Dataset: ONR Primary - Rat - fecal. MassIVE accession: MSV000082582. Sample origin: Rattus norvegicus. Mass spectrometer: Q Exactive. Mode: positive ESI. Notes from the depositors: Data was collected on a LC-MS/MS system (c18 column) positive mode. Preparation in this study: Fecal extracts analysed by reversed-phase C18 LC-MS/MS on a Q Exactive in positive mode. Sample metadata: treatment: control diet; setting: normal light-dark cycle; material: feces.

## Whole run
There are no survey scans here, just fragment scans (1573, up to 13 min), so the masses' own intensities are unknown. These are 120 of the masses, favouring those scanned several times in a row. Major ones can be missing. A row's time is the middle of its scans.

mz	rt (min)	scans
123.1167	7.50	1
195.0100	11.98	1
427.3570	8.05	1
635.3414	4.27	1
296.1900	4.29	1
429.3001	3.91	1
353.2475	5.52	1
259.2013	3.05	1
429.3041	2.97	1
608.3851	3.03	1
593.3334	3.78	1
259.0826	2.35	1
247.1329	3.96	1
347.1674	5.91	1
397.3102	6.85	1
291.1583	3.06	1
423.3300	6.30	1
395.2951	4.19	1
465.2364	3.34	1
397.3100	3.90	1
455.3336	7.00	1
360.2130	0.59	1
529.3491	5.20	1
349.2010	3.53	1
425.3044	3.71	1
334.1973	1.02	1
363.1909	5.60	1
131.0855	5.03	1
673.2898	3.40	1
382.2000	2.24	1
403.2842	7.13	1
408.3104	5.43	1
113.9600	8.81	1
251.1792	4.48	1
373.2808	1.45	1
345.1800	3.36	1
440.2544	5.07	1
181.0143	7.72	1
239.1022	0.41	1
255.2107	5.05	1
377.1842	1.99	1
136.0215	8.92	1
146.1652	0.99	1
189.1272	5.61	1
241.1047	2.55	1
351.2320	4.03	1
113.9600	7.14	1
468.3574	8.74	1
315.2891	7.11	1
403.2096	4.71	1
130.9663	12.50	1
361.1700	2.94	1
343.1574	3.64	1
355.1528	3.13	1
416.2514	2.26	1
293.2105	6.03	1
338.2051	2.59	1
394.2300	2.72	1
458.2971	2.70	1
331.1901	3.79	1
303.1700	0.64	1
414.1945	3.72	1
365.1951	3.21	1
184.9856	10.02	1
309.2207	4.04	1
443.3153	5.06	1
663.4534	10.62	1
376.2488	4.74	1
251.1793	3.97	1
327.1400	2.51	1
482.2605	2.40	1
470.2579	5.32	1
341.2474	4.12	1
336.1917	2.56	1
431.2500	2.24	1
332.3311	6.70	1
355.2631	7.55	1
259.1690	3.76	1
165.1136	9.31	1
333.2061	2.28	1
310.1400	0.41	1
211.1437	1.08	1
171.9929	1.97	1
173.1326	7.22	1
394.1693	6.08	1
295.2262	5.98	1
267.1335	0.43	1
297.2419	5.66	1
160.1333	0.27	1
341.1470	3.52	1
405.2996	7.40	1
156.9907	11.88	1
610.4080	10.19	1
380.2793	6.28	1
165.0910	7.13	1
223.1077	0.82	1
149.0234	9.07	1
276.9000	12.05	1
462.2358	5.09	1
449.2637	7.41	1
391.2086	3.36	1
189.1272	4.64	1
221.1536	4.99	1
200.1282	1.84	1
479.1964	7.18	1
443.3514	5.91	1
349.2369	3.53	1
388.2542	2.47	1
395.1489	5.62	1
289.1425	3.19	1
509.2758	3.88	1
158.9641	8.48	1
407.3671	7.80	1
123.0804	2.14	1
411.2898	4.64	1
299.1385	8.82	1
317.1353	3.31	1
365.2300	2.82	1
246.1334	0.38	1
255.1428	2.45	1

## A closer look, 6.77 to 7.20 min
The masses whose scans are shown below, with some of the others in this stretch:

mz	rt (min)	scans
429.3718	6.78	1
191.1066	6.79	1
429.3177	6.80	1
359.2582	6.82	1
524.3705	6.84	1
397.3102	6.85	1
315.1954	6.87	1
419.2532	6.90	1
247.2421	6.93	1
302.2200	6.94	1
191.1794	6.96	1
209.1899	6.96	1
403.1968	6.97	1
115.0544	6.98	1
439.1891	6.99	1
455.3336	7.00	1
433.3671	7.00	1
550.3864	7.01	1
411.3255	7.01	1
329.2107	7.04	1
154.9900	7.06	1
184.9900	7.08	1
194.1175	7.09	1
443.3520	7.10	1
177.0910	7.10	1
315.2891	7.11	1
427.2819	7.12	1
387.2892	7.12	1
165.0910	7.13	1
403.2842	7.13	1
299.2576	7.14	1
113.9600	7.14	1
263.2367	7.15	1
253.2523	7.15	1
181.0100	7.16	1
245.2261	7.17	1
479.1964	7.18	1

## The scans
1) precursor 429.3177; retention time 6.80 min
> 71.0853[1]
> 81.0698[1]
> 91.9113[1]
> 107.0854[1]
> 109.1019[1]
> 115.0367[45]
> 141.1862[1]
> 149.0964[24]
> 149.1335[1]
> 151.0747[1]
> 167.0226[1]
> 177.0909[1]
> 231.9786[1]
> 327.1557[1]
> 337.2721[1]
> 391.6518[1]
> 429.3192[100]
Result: C22H46NaO6+; most likely C22H46O6 as [M+Na]+. No structure assigned.
Peaks:
429.3192 C22H46NaO6+ precursor
149.0964 C10H13O+
115.0367 C3H8NaO3+

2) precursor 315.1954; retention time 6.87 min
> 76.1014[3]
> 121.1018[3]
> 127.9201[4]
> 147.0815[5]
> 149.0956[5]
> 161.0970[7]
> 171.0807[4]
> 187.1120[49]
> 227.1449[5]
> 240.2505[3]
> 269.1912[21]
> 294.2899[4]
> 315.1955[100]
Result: Tentatively CC(C)c1ccc2c(c1)C(=O)CC1C(C)(C(=O)O)CCCC21C (C20H26O3, [M+H]+). Likely class: Prenol lipids.
Structure candidates for C20H26O3 [M+H]+, most likely first:
CC(C)c1ccc2c(c1)C(=O)CC1C(C)(C(=O)O)CCCC21C (0.54)
CC(C)c1ccc2c(c1)C(=O)CC1C(C)(OC=O)CCCC21C (0.09)
CC(C)c1cc2c(cc1O)C1(C)CCCC3(C)C(=O)OC(C2)C31 (0.05)
CC(C)c1ccc2c(c1)C(=O)CC1(C)C(C(=O)O)CCCC21C (0.04)
none of these (0.28)
Peaks:
315.1955 C20H27O3+ precursor
269.1912 C19H25O+ (CH2O2 lost)
187.1120 C13H15O+
171.0807 C12H11O+
161.0970 C11H13O+
149.0956 C10H13O+
147.0815 C10H11O+
121.1018 C9H13+

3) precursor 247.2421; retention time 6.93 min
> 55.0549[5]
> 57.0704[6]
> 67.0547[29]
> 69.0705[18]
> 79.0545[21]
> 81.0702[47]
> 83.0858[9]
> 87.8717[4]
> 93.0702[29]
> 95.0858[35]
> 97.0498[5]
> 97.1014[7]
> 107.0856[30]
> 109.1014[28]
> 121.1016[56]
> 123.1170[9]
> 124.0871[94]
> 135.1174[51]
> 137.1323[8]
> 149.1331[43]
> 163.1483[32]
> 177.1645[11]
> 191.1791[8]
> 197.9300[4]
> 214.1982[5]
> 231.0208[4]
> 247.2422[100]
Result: Composition C18H31+; not identified further.
Peaks:
247.2422 C18H31+ precursor
191.1791 C14H23+ (C4H8 lost)
177.1645 C13H21+ (C5H10 lost)
163.1483 C12H19+ (C6H12 lost)
149.1331 C11H17+ (C7H14 lost)
137.1323 C10H17+
135.1174 C10H15+
123.1170 C9H15+
121.1016 C9H13+
109.1014 C8H13+
107.0856 C8H11+
97.1014 C7H13+
95.0858 C7H11+
93.0702 C7H9+
83.0858 C6H11+
81.0702 C6H9+
79.0545 C6H7+
69.0705 C5H9+
67.0547 C5H7+
57.0704 C4H9+
55.0549 C4H7+

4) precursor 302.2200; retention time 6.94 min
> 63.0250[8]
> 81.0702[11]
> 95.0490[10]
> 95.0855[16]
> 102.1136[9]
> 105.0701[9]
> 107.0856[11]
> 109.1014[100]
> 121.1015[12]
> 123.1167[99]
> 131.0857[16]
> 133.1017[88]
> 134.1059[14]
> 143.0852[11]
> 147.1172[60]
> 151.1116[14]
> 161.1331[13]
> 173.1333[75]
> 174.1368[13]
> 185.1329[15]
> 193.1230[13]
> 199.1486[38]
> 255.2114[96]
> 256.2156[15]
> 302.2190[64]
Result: Low-mass fragments fit 161.1331 C12H17+, 151.1116 C10H15O+, 147.1172 C11H15+, 133.1017 C10H13+, 123.1167 C9H15+, 121.1015 C9H13+, 109.1014 C8H13+, 107.0856 C8H11+, 105.0701 C8H9+, 95.0855 C7H11+, 95.0490 C6H7O+, 81.0702 C6H9+.

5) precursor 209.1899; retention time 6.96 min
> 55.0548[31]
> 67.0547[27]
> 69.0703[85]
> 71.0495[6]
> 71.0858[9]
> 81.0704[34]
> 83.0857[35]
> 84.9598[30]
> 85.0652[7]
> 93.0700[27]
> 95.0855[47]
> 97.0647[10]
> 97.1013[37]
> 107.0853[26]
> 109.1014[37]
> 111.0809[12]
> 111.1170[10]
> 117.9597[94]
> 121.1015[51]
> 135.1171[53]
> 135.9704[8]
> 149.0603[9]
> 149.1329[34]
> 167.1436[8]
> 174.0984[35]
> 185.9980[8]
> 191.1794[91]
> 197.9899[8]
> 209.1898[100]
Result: Composition C14H25O+; not identified further.
Peaks:
209.1898 C14H25O+ precursor
191.1794 C14H23+ (H2O lost)
167.1436 C11H19O+ (C3H6 lost)
149.1329 C11H17+ (C3H8O lost)
135.1171 C10H15+ (C4H10O lost)
121.1015 C9H13+ (C5H12O lost)
111.1170 C8H15+ (C6H10O lost)
111.0809 C7H11O+ (C7H14 lost)
109.1014 C8H13+
107.0853 C8H11+
97.1013 C7H13+
97.0647 C6H9O+
95.0855 C7H11+
93.0700 C7H9+
85.0652 C5H9O+
83.0857 C6H11+
81.0704 C6H9+
71.0858 C5H11+
71.0495 C4H7O+
69.0703 C5H9+
67.0547 C5H7+
55.0548 C4H7+

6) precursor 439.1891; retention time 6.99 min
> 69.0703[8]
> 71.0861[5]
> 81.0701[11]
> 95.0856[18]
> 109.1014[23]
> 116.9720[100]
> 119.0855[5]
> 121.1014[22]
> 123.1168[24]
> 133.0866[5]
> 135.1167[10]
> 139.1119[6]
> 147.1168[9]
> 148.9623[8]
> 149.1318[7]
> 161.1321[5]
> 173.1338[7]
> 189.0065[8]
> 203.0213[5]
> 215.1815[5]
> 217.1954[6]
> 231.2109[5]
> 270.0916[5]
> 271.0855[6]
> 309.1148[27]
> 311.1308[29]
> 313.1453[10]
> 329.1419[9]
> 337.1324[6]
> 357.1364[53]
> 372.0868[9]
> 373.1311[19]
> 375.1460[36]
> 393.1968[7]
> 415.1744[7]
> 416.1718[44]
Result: Low-mass fragments fit 161.1321 C12H17+, 147.1168 C11H15+, 139.1119 C9H15O+, 135.1167 C10H15+, 133.0866 C6H13O3+, 123.1168 C9H15+, 121.1014 C9H13+, 119.0855 C9H11+, 109.1014 C8H13+, 95.0856 C7H11+, 81.0701 C6H9+, 71.0861 C5H11+, 69.0703 C5H9+.

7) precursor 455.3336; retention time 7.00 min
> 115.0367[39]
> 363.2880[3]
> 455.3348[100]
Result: C24H48NaO6+; most likely C24H48O6 as [M+Na]+. No structure assigned.
Peaks:
455.3348 C24H48NaO6+ precursor
363.2880 C21H40NaO3+ (C3H8O3 lost)
115.0367 C3H8NaO3+

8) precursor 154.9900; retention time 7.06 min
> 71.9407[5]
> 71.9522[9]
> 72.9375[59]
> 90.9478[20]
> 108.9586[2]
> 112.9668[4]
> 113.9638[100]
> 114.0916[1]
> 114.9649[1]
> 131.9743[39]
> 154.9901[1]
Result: Likely inorganic or metal-containing ion.

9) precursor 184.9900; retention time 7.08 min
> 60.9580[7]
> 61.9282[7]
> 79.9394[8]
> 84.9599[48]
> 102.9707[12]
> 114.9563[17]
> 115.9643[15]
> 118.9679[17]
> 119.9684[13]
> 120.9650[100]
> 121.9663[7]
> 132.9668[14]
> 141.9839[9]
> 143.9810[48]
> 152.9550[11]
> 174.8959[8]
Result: Likely inorganic or metal-containing ion.

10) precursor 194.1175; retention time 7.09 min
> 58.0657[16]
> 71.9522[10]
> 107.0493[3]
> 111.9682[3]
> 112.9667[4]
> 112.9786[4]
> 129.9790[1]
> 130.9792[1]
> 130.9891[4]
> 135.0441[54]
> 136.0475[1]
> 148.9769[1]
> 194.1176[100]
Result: C11H16NO2+; most likely C11H16NO2 as [M]+. No structure assigned.
Structure candidates for C11H16NO2 [M]+, most likely first:
(4-carboxyphenyl)methyl-trimethylazanium, C[N+](C)(C)Cc1ccc(C(=O)O)cc1 (0.48)
(3-carboxyphenyl)methyl-trimethylazanium, C[N+](C)(C)Cc1cccc(C(=O)O)c1 (0.03)
none of these (0.49)
Peaks:
194.1176 C11H16NO2+ precursor
135.0441 C8H7O2+ (C3H9N lost)
107.0493 C7H7O+ (C4H9NO lost)
58.0657 C3H8N+

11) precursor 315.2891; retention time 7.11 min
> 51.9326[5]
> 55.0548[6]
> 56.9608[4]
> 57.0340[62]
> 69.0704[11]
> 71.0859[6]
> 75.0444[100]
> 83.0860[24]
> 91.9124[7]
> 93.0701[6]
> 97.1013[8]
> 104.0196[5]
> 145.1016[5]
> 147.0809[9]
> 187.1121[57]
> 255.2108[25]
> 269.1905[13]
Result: Tentatively the lipid MG O-16:1 (C19H38O3, [M+H]+).
Peaks:
97.1013 C7H13+
93.0701 C7H9+
83.0860 C6H11+
75.0444 C3H7O2+
71.0859 C5H11+
69.0704 C5H9+
57.0340 C3H5O+
55.0548 C4H7+

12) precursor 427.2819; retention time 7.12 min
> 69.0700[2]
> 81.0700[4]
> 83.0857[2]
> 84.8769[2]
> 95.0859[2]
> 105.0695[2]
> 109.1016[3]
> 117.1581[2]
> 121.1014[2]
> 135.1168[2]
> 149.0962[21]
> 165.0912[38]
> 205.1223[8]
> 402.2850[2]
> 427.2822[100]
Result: Candidate ion formulas, none certain: C20H44O7P+, score 0.63; C25H40NaO4+, score 0.15. If right, neutral C20H43O7P, [M+H]+. Under C20H44O7P+: fragments: 205.1223 C13H17O2+, 165.0912 C10H13O2+, 149.0962 C10H13O+, 135.1168 C10H15+, 121.1014 C9H13+, 109.1016 C8H13+, 105.0695 C8H9+, 95.0859 C7H11+, 83.0857 C6H11+, 81.0700 C6H9+, 69.0700 C5H9+.

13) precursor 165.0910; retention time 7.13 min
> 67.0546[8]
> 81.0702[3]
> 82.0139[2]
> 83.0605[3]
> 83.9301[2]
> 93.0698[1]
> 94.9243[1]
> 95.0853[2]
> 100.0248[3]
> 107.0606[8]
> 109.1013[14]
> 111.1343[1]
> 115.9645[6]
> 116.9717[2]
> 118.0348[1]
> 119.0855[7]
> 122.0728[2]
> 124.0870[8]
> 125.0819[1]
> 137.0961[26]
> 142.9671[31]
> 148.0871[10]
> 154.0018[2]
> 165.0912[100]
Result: Composition C10H13O2+; not identified further. Possibly formed in the source.

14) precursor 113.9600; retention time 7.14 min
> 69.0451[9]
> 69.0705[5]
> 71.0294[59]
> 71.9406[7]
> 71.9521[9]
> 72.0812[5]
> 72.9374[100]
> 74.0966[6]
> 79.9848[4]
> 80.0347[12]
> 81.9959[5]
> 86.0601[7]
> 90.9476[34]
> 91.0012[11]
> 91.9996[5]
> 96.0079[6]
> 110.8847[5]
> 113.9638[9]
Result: No confident match or formula.

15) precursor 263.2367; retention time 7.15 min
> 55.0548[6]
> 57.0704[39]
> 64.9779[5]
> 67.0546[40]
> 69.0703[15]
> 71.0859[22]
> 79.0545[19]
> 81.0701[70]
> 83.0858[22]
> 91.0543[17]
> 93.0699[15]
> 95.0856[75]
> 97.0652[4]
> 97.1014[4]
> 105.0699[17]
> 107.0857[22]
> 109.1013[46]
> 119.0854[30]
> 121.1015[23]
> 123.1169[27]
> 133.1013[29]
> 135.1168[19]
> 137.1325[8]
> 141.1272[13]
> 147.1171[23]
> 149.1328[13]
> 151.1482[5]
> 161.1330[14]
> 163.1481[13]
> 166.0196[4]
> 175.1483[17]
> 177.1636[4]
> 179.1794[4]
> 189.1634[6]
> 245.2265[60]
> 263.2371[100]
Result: Composition C18H31O+; not identified further. Likely class: Fatty Acyls.
Peaks:
263.2371 C18H31O+ precursor
245.2265 C18H29+ (H2O lost)
189.1634 C14H21+ (C4H10O lost)
179.1794 C13H23+ (C5H8O lost)
177.1636 C13H21+ (C5H10O lost)
175.1483 C13H19+ (C5H12O lost)
163.1481 C12H19+
161.1330 C12H17+
151.1482 C11H19+
149.1328 C11H17+
147.1171 C11H15+
141.1272 C9H17O+
137.1325 C10H17+
135.1168 C10H15+
133.1013 C10H13+
123.1169 C9H15+
121.1015 C9H13+
119.0854 C9H11+
109.1013 C8H13+
107.0857 C8H11+
105.0699 C8H9+
97.1014 C7H13+
97.0652 C6H9O+
95.0856 C7H11+
93.0699 C7H9+
91.0543 C7H7+
83.0858 C6H11+
81.0701 C6H9+
79.0545 C6H7+
71.0859 C5H11+
69.0703 C5H9+
67.0546 C5H7+
57.0704 C4H9+
55.0548 C4H7+

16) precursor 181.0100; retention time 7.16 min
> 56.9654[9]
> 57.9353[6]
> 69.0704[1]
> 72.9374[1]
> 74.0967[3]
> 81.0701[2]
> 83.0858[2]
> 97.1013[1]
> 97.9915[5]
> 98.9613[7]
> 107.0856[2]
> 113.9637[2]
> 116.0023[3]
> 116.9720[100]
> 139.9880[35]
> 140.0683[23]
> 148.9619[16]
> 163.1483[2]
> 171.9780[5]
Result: Likely inorganic or metal-containing ion.

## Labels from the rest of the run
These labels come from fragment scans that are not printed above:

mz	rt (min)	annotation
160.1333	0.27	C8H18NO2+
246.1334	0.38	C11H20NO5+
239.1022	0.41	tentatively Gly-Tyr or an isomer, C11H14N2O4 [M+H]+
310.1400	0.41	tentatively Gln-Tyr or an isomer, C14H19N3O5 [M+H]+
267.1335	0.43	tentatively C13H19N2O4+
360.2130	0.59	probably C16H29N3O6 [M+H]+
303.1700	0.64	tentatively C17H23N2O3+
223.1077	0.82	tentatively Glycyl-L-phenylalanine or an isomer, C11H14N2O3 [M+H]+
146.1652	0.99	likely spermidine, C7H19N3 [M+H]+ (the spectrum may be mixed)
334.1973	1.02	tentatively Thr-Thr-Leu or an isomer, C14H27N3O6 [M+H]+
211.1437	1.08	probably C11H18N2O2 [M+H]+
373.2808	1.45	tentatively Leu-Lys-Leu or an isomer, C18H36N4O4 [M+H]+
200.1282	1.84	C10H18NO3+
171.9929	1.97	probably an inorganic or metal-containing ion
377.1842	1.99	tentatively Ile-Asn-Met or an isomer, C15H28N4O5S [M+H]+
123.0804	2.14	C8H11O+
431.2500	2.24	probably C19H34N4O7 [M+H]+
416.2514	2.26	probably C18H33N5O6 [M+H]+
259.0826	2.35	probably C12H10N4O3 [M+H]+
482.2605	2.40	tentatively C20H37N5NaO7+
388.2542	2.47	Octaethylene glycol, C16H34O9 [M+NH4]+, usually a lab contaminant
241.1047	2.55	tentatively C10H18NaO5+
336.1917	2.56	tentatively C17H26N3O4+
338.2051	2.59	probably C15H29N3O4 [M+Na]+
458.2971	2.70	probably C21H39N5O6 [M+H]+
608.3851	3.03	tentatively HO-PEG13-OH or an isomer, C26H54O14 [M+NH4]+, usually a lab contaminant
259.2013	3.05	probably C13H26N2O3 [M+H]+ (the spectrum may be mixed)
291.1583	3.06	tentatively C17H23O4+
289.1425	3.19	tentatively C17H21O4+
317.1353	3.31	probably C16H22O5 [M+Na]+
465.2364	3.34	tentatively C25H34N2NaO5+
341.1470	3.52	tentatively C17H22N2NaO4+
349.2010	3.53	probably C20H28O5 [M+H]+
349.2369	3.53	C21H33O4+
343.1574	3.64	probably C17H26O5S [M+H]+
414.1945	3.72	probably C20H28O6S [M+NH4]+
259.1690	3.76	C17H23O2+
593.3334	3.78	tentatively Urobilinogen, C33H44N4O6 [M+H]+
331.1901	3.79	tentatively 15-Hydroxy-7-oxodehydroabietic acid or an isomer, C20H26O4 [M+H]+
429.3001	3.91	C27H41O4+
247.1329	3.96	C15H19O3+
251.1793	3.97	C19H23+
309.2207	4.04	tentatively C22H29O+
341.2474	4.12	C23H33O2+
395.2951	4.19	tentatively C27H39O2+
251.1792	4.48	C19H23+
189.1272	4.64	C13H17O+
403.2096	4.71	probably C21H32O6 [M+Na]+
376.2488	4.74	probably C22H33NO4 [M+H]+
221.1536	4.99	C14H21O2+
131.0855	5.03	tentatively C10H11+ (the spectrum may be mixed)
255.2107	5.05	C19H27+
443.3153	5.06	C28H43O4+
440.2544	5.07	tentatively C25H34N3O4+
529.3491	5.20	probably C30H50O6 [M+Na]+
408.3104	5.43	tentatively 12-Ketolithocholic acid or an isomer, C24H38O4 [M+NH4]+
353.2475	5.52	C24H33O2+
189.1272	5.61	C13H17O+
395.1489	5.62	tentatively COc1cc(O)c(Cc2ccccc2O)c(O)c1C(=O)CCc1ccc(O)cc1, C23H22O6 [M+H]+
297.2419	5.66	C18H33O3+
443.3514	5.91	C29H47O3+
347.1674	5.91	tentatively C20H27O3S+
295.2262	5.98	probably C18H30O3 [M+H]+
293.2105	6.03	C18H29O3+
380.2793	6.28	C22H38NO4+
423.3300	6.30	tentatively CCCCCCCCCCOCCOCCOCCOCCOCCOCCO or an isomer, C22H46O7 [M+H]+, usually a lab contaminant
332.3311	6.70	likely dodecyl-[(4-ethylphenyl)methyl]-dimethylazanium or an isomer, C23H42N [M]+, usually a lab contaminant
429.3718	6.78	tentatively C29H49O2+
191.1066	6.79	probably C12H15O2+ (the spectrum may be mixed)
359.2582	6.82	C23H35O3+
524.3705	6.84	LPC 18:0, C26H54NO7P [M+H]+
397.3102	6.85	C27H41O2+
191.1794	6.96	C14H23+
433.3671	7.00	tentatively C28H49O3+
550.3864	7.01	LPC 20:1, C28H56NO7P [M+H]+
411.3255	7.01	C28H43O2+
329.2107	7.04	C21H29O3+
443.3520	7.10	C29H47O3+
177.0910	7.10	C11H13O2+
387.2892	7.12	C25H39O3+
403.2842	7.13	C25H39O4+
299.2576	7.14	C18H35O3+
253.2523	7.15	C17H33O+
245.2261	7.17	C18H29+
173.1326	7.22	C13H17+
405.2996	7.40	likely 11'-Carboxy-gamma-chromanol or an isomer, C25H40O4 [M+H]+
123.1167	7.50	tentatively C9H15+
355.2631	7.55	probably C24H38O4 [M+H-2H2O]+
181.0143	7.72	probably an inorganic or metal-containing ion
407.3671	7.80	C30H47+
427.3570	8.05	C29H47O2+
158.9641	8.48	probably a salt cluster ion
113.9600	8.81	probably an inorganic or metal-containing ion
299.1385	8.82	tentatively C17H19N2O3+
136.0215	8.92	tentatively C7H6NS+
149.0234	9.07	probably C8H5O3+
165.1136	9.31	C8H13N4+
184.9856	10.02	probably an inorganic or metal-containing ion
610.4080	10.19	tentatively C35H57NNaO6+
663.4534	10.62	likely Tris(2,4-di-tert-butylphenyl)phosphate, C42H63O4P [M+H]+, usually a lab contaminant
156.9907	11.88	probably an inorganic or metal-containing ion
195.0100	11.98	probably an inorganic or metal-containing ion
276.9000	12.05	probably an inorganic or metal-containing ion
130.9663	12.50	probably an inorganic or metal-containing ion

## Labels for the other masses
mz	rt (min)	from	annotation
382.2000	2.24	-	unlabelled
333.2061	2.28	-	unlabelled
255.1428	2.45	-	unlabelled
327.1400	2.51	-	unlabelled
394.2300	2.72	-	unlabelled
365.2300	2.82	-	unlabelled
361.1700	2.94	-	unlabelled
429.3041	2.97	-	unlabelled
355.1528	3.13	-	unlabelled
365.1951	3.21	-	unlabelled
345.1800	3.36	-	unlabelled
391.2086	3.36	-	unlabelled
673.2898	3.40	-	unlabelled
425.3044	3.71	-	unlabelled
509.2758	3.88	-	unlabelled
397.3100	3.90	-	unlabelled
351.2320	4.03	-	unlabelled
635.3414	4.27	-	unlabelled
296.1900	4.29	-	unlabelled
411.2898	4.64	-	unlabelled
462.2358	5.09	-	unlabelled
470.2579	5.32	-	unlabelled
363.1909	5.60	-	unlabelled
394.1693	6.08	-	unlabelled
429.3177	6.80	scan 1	probably C22H46O6 [M+Na]+
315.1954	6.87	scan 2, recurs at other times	tentatively CC(C)c1ccc2c(c1)C(=O)CC1C(C)(C(=O)O)CCCC21C, C20H26O3 [M+H]+ (perhaps background, or a peak's tail)
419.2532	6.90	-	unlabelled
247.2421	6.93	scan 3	C18H31+
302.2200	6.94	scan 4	unlabelled
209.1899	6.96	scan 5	C14H25O+
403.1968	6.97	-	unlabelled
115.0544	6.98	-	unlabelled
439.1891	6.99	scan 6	unlabelled
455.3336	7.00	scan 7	probably C24H48O6 [M+Na]+
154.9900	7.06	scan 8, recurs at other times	probably an inorganic or metal-containing ion (perhaps background, or a peak's tail)
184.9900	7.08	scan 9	probably an inorganic or metal-containing ion
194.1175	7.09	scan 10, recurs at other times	probably C11H16NO2 [M]+ (perhaps background, or a peak's tail)
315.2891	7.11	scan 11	tentatively MG O-16:1, C19H38O3 [M+H]+
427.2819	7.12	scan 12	unlabelled
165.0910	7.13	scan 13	probably C10H13O2+
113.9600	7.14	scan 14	unlabelled
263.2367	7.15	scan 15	C18H31O+
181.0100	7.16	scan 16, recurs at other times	probably an inorganic or metal-containing ion (perhaps background, or a peak's tail)
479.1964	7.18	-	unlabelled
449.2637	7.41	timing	probably [M+2Na-H]+ of the molecule that gives 405.2996 (likely 11'-Carboxy-gamma-chromanol or an isomer)
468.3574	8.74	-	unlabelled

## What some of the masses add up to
- At 7.40 min, 2 masses probably come from one molecule, likely 11'-Carboxy-gamma-chromanol or an isomer (C25H40O4): 405.2996 [M+H]+ and 449.2637 [M+2Na-H]+.